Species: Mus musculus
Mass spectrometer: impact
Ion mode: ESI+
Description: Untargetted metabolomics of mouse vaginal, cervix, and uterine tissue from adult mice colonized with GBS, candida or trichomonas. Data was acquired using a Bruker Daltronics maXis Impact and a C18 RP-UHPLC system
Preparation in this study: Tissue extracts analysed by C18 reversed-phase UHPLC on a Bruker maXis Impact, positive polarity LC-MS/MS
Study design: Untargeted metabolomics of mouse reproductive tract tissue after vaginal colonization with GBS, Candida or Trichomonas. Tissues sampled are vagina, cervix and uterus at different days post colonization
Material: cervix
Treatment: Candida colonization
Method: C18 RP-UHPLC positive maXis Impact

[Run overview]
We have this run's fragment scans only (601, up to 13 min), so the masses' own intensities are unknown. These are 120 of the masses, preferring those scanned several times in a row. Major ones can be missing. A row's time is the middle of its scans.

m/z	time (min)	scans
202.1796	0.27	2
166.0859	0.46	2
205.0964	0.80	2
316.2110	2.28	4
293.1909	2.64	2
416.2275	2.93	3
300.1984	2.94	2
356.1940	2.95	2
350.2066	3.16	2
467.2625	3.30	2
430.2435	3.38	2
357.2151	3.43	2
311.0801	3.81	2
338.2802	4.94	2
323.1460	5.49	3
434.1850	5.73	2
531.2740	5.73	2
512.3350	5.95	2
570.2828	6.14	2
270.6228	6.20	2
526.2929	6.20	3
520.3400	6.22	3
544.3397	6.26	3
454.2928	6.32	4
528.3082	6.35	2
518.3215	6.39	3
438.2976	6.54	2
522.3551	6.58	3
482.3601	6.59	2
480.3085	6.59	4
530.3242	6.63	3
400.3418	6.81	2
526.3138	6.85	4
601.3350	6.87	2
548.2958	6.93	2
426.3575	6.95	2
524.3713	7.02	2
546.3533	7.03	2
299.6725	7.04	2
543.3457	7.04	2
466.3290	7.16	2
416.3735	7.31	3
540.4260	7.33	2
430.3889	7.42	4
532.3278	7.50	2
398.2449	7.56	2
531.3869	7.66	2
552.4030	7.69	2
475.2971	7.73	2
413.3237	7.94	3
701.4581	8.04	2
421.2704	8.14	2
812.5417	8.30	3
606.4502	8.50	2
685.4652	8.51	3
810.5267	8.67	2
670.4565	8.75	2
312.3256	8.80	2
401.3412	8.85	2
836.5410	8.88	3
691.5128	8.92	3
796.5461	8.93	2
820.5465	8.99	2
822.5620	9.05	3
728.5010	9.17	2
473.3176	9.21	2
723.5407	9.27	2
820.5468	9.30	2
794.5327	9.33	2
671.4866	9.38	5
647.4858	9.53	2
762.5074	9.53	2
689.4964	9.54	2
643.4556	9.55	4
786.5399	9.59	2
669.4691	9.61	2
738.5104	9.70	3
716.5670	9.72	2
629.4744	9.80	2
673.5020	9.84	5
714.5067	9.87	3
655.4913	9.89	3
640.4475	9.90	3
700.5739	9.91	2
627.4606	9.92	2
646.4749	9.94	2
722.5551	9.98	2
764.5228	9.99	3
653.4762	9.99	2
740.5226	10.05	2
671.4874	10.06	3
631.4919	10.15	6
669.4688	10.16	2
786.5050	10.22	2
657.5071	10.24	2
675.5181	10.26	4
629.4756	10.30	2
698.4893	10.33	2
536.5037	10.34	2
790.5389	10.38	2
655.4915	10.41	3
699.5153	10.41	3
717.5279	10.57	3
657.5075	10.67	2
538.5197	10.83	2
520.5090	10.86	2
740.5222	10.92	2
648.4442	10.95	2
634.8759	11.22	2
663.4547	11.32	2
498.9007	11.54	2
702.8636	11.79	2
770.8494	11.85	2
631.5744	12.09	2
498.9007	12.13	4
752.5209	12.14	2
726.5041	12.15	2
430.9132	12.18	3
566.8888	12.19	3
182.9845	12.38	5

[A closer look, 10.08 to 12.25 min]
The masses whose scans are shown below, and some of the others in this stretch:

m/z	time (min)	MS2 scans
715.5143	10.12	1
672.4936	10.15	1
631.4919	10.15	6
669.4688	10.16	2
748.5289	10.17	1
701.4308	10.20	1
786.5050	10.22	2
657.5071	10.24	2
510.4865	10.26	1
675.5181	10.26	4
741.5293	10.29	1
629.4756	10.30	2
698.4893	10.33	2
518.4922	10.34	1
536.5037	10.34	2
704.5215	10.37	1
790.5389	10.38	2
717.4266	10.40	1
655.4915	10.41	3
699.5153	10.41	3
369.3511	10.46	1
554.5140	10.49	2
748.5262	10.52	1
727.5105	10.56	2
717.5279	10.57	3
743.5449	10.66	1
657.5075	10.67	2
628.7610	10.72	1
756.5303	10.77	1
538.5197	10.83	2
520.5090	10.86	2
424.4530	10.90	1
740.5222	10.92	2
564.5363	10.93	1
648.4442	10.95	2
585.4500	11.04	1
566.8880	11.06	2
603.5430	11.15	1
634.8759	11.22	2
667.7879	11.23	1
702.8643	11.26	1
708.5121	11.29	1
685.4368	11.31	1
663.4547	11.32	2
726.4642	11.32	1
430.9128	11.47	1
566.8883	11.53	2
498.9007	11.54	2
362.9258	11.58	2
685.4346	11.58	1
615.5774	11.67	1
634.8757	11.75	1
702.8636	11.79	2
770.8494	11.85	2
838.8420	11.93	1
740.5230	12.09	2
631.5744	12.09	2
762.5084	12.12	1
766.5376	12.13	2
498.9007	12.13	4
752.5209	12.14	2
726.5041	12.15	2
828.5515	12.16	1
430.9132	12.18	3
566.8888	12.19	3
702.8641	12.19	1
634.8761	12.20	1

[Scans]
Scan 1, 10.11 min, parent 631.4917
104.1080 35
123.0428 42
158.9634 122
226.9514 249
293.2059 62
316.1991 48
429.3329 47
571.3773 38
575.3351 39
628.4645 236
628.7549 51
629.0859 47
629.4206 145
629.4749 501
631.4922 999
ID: Composition C37H68NaO6+; not identified further. A better scan would help confirm this.

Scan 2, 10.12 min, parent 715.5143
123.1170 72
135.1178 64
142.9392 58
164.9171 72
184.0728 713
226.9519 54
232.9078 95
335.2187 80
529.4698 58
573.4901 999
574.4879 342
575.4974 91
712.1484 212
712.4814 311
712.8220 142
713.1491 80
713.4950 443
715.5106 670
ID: Ion formula probably C39H73NO8P+. The selected precursor is its M+1 isotope peak. (p = 0.85)

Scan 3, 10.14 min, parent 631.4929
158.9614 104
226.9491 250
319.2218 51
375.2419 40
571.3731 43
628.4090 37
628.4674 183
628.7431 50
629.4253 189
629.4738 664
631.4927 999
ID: Composition C37H68NaO6+; not identified further. A better scan would help confirm this.

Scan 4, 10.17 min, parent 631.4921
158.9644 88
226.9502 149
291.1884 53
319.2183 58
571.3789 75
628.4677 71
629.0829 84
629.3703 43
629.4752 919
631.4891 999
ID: Composition C37H68NaO6+; not identified further. A better scan would help confirm this.

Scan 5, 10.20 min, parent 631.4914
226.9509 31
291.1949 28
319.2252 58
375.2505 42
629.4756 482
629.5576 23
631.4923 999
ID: Composition C37H68NaO6+; not identified further.

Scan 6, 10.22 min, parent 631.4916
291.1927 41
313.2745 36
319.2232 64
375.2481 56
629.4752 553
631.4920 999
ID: Composition C37H68NaO6+; not identified further. A better scan would help confirm this.

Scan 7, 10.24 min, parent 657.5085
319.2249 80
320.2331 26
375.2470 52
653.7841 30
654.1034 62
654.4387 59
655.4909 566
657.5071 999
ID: Composition C39H70NaO6+; not identified further.

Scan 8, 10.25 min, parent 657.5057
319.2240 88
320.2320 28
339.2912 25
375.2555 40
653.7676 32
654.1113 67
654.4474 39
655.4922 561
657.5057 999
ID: Composition C39H70NaO6+; not identified further.

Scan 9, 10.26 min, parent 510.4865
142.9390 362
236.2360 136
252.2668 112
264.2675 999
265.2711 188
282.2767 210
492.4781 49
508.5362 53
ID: Ion formula probably C32H64NO3+. A better scan would help confirm this.

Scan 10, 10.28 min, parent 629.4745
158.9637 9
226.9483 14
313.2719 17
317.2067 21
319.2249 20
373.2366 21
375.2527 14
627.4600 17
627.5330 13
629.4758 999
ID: Ion formula probably C37H66NaO6+.

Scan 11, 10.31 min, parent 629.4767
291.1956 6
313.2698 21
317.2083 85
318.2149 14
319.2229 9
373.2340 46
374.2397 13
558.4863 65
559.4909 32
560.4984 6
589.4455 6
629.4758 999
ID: Ion formula probably C37H66NaO6+.
Fragment ions: 629.4758 = C37H66NaO6+ (precursor); 373.2340 = C21H34NaO4+; 319.2229 = C18H32NaO3+; 317.2083 = C18H30NaO3+; 291.1956 = C18H27O3+

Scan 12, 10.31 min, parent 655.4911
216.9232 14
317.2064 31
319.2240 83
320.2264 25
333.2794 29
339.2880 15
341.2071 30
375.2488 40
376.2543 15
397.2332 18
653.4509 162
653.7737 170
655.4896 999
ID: Ion formula probably C39H68NaO6+. A better scan would help confirm this.

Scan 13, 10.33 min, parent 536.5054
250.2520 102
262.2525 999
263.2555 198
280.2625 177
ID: Tentatively the lipid Cer 34:2;O2 (C34H65NO3, [M+H]+). (p = 0.54).
Fragment ions: 280.2625 = C18H34NO+; 262.2525 = C18H32N+; 250.2520 = C17H32N+

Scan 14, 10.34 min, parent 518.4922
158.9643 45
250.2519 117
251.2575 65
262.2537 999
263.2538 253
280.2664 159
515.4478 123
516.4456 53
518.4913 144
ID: Elutes with scan 13, and the two masses fit one molecule, C34H65NO3, as [M+H]+ there and [M+H-H2O]+ here. Tentatively the lipid Cer 34:2;O2 (C34H65NO3, [M+H-H2O]+). This ion alone may not settle the call. (p = 0.58).
Fragment ions: 518.4913 = C34H64NO2+ (precursor); 262.2537 = C18H32N+; 250.2519 = C17H32N+

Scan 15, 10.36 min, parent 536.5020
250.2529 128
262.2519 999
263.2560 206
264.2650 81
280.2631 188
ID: Tentatively the lipid Cer 34:2;O2 (C34H65NO3, [M+H]+). (p = 0.54).
Fragment ions: 280.2631 = C18H34NO+; 262.2519 = C18H32N+; 250.2529 = C17H32N+

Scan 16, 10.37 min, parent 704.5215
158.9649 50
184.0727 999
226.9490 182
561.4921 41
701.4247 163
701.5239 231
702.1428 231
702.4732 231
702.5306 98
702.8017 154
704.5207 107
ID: Likely formula C38H74NO8P ([M+H]+, ion C38H75NO8P+).

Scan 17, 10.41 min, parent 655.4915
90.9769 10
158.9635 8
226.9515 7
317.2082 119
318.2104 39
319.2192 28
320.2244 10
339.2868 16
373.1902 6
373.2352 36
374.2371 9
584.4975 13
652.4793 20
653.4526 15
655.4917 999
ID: Ion formula probably C39H68NaO6+.
Fragment ions: 655.4917 = C39H68NaO6+ (precursor); 373.2352 = C21H34NaO4+; 339.2868 = C19H40NaO3+; 317.2082 = C18H30NaO3+

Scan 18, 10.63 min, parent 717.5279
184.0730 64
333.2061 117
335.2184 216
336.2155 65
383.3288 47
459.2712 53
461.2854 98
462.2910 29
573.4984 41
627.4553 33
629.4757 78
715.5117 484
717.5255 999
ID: Likely formula C41H74O8 ([M+Na]+, ion C41H74NaO8+). A better scan would help confirm this. (p = 0.71).
Fragment ions: 717.5255 = C41H74NaO8+ (precursor); 461.2854 = C25H42NaO6+; 459.2712 = C25H40NaO6+; 335.2184 = C18H32NaO4+; 333.2061 = C20H29O4+

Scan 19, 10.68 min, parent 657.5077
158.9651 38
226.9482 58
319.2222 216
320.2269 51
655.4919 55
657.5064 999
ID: Composition C39H70NaO6+; not identified further. A better scan would help confirm this.

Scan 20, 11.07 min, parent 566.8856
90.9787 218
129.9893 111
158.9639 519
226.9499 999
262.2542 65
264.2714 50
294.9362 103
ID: Likely salt cluster ion. (p = 0.80)

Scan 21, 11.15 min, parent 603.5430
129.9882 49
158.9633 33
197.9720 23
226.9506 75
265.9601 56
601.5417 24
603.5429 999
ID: Likely inorganic or metal-containing ion. (p = 0.65)

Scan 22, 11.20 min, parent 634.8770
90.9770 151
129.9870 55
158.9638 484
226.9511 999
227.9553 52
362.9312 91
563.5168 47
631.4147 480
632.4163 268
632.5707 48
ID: Likely salt cluster ion. (p = 0.65)

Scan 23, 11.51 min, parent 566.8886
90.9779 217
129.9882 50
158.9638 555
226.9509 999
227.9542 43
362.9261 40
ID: Likely salt cluster ion. (p = 0.80)

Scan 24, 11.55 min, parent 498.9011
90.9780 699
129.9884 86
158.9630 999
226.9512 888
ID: Likely salt cluster ion. (p = 0.96)

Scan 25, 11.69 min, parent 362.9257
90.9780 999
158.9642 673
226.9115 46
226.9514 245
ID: Likely salt cluster ion. (p = 0.80)

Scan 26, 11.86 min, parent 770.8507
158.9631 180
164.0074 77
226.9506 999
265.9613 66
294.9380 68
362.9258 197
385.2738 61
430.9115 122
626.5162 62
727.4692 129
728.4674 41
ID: Likely salt cluster ion. A better scan would help confirm this. (p = 0.88)

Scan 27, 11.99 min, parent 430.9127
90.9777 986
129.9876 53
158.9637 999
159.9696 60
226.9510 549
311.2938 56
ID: Likely salt cluster ion. (p = 0.80)

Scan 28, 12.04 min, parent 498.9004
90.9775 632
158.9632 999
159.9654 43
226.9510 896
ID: Likely salt cluster ion. (p = 0.96)

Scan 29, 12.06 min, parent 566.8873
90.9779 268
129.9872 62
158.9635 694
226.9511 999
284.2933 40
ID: Likely salt cluster ion. (p = 0.80)

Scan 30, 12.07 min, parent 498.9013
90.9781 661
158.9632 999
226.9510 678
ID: Likely salt cluster ion. (p = 0.96)

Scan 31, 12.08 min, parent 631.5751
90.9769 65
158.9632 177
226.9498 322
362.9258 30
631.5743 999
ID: Likely inorganic or metal-containing ion. (p = 0.80)

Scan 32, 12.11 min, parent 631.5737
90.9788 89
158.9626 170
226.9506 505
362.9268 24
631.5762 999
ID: Likely inorganic or metal-containing ion. (p = 0.80)

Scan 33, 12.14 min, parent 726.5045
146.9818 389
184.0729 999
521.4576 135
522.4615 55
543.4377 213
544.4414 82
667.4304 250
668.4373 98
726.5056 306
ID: Tentatively the lipid PC 32:4 (C40H72NO8P, [M+H]+). A better scan would help confirm this. (p = 0.58).
Fragment ions: 726.5056 = C40H73NO8P+ (precursor); 667.4304 = C37H64O8P+ (loss of C3H9N); 521.4576 = C33H61O4+

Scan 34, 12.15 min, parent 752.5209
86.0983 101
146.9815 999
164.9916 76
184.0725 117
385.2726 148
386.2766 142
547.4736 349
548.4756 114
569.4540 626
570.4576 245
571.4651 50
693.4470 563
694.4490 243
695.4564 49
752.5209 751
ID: Likely formula C40H76NO8P ([M+Na]+, ion C40H76NNaO8P+). (p = 0.81). Class: Glycerophospholipids.
Fragment ions: 752.5209 = C40H76NNaO8P+ (precursor); 693.4470 = C37H67NaO8P+ (loss of C3H9N); 547.4736 = C35H63O4+; 164.9916 = C2H7NaO5P+; 146.9815 = C2H5NaO4P+

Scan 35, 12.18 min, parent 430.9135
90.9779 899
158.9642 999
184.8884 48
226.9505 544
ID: Likely salt cluster ion. (p = 0.84)

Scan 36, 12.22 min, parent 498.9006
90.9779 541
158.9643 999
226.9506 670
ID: Likely salt cluster ion. (p = 0.96)

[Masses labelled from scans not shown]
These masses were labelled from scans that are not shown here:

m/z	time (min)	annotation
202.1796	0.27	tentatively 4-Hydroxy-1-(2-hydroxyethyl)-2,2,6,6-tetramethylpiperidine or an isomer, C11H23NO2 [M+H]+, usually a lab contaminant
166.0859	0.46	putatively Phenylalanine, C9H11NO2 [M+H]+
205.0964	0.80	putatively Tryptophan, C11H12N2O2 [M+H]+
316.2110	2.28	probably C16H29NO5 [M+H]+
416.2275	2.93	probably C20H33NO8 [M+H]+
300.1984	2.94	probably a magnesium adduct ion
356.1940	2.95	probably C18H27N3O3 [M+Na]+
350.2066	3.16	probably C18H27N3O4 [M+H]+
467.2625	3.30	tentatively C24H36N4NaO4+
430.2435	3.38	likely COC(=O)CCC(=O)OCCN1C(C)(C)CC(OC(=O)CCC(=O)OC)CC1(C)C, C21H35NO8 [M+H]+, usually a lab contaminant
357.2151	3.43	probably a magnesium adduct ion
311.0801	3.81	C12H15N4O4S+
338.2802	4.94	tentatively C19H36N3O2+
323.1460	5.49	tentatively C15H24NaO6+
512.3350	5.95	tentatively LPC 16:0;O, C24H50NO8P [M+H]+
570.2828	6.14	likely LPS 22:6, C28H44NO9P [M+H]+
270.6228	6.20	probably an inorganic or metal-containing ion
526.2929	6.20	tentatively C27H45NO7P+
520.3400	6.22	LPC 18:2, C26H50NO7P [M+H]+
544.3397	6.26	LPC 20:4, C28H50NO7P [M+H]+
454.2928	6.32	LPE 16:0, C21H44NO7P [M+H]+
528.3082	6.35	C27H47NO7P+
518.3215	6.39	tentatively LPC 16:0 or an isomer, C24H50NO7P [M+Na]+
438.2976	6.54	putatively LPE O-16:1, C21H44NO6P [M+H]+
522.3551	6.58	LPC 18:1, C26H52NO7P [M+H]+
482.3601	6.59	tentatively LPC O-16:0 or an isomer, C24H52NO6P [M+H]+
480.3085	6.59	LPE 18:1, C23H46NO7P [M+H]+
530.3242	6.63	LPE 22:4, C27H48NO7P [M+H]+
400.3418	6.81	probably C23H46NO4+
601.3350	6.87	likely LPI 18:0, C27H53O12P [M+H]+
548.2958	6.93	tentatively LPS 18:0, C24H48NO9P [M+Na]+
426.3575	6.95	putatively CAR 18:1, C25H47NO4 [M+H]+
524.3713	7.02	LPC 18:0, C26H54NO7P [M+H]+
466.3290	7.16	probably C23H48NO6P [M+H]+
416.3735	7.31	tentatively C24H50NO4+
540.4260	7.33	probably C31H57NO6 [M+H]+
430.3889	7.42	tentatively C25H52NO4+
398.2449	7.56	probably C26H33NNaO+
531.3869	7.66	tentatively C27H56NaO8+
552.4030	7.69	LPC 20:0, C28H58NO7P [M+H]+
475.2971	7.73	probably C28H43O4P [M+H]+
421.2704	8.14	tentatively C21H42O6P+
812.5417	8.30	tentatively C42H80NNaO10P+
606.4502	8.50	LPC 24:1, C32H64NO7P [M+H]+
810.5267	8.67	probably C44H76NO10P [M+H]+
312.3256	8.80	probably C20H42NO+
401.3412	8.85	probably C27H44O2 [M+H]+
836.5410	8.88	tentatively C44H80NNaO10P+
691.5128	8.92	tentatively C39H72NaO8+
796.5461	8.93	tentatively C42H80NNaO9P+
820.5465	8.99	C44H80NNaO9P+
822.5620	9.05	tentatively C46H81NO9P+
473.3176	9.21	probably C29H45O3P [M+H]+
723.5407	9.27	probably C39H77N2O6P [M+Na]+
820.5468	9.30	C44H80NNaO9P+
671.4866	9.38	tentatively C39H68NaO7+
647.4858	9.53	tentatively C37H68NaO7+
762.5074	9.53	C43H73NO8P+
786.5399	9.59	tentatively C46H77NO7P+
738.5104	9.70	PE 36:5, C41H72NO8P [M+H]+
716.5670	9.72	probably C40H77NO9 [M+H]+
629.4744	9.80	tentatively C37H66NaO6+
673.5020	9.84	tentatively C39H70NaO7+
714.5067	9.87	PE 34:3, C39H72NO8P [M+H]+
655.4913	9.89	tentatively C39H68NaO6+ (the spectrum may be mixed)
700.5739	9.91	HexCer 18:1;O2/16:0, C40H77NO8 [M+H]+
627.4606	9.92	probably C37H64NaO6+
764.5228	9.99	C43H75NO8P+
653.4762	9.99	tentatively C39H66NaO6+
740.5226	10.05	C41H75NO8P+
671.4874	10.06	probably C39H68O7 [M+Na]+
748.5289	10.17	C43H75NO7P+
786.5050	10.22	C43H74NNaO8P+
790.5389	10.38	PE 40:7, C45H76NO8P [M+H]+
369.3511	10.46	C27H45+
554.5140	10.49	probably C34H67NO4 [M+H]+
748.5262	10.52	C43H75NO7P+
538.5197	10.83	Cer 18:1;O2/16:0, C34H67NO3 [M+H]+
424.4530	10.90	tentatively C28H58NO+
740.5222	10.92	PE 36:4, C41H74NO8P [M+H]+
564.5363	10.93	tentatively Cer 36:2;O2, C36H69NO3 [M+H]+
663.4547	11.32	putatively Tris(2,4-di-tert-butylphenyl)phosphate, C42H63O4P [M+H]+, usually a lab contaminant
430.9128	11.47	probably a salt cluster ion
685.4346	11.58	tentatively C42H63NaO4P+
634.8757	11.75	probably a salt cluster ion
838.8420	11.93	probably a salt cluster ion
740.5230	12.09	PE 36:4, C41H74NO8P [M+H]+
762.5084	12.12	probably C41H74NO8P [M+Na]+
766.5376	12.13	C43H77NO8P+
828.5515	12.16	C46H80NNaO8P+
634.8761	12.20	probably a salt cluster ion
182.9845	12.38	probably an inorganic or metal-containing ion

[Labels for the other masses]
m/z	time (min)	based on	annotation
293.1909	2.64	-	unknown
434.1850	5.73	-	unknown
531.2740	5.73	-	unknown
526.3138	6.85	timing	probably [M+H]+ of the molecule that gives 548.2958 (tentatively LPS 18:0)
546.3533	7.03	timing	probably [M+Na]+ of the molecule that gives 524.3713 (LPC 18:0)
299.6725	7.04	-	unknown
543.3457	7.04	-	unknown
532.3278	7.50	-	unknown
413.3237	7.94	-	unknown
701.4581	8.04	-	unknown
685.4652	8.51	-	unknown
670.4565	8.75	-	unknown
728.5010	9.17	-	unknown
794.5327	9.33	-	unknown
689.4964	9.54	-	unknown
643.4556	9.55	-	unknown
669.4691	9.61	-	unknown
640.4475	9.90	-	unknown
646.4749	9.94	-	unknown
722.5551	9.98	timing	probably [M+Na]+ of the molecule that gives 700.5739 (HexCer 18:1;O2/16:0)
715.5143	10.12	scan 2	perhaps an isotope peak of C39H73NO8P+
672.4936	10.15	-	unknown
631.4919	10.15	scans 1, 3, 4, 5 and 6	probably C37H68NaO6+
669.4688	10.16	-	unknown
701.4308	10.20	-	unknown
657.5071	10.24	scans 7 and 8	probably C39H70NaO6+
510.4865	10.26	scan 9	tentatively C32H64NO3+
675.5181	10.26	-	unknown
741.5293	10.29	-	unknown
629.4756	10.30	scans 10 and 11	tentatively C37H66NaO6+
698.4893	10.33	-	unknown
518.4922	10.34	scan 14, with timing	probably [M+H-H2O]+ of the molecule that gives 536.5037 (tentatively Cer 34:2;O2)
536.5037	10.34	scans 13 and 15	tentatively Cer 34:2;O2, C34H65NO3 [M+H]+
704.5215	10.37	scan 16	probably C38H74NO8P [M+H]+
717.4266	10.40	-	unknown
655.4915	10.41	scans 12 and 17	tentatively C39H68NaO6+
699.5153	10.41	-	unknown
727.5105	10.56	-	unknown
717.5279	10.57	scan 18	probably C41H74O8 [M+Na]+
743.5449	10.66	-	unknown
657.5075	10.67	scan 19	probably C39H70NaO6+
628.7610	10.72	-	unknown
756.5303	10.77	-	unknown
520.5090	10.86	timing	probably [M+H-H2O]+ of the molecule that gives 538.5197 (Cer 18:1;O2/16:0)
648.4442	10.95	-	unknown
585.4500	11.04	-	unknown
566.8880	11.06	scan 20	probably a salt cluster ion
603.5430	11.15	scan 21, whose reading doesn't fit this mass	unknown
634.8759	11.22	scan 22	probably a salt cluster ion
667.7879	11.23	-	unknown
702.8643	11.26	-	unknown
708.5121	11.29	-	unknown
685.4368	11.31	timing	probably [M+Na]+ of the molecule that gives 663.4547 (putatively Tris(2,4-di-tert-butylphenyl)phosphate), usually a lab contaminant
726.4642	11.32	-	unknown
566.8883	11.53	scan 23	probably a salt cluster ion
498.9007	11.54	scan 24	probably a salt cluster ion
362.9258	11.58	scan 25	probably a salt cluster ion
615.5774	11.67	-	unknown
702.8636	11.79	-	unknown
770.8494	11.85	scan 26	probably a salt cluster ion
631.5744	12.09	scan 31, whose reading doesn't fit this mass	unknown
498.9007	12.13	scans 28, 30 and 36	probably a salt cluster ion
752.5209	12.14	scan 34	probably C40H76NO8P [M+Na]+
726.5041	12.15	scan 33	tentatively PC 32:4, C40H72NO8P [M+H]+
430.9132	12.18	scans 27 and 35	probably a salt cluster ion
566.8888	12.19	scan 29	probably a salt cluster ion
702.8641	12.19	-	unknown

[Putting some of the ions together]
- At 6.93 min, 2 masses probably come from one molecule, tentatively LPS 18:0 (C24H48NO9P): 548.2958 [M+Na]+ and 526.3138 [M+H]+.
- At 7.02 min, 2 masses probably come from one molecule, LPC 18:0 (C26H54NO7P): 524.3713 [M+H]+ and 546.3533 [M+Na]+.
- At 9.91 min, 2 masses probably come from one molecule, HexCer 18:1;O2/16:0 (C40H77NO8): 700.5739 [M+H]+ and 722.5551 [M+Na]+.
- At 10.34 min, 2 masses probably come from one molecule, tentatively Cer 34:2;O2 (C34H65NO3): 536.5037 [M+H]+ and 518.4922 [M+H-H2O]+.
- At 10.83 min, 2 masses probably come from one molecule, Cer 18:1;O2/16:0 (C34H67NO3): 538.5197 [M+H]+ and 520.5090 [M+H-H2O]+.
- At 11.32 min, 2 masses probably come from one molecule, putatively Tris(2,4-di-tert-butylphenyl)phosphate (C42H63O4P), usually a lab contaminant: 663.4547 [M+H]+ and 685.4368 [M+Na]+.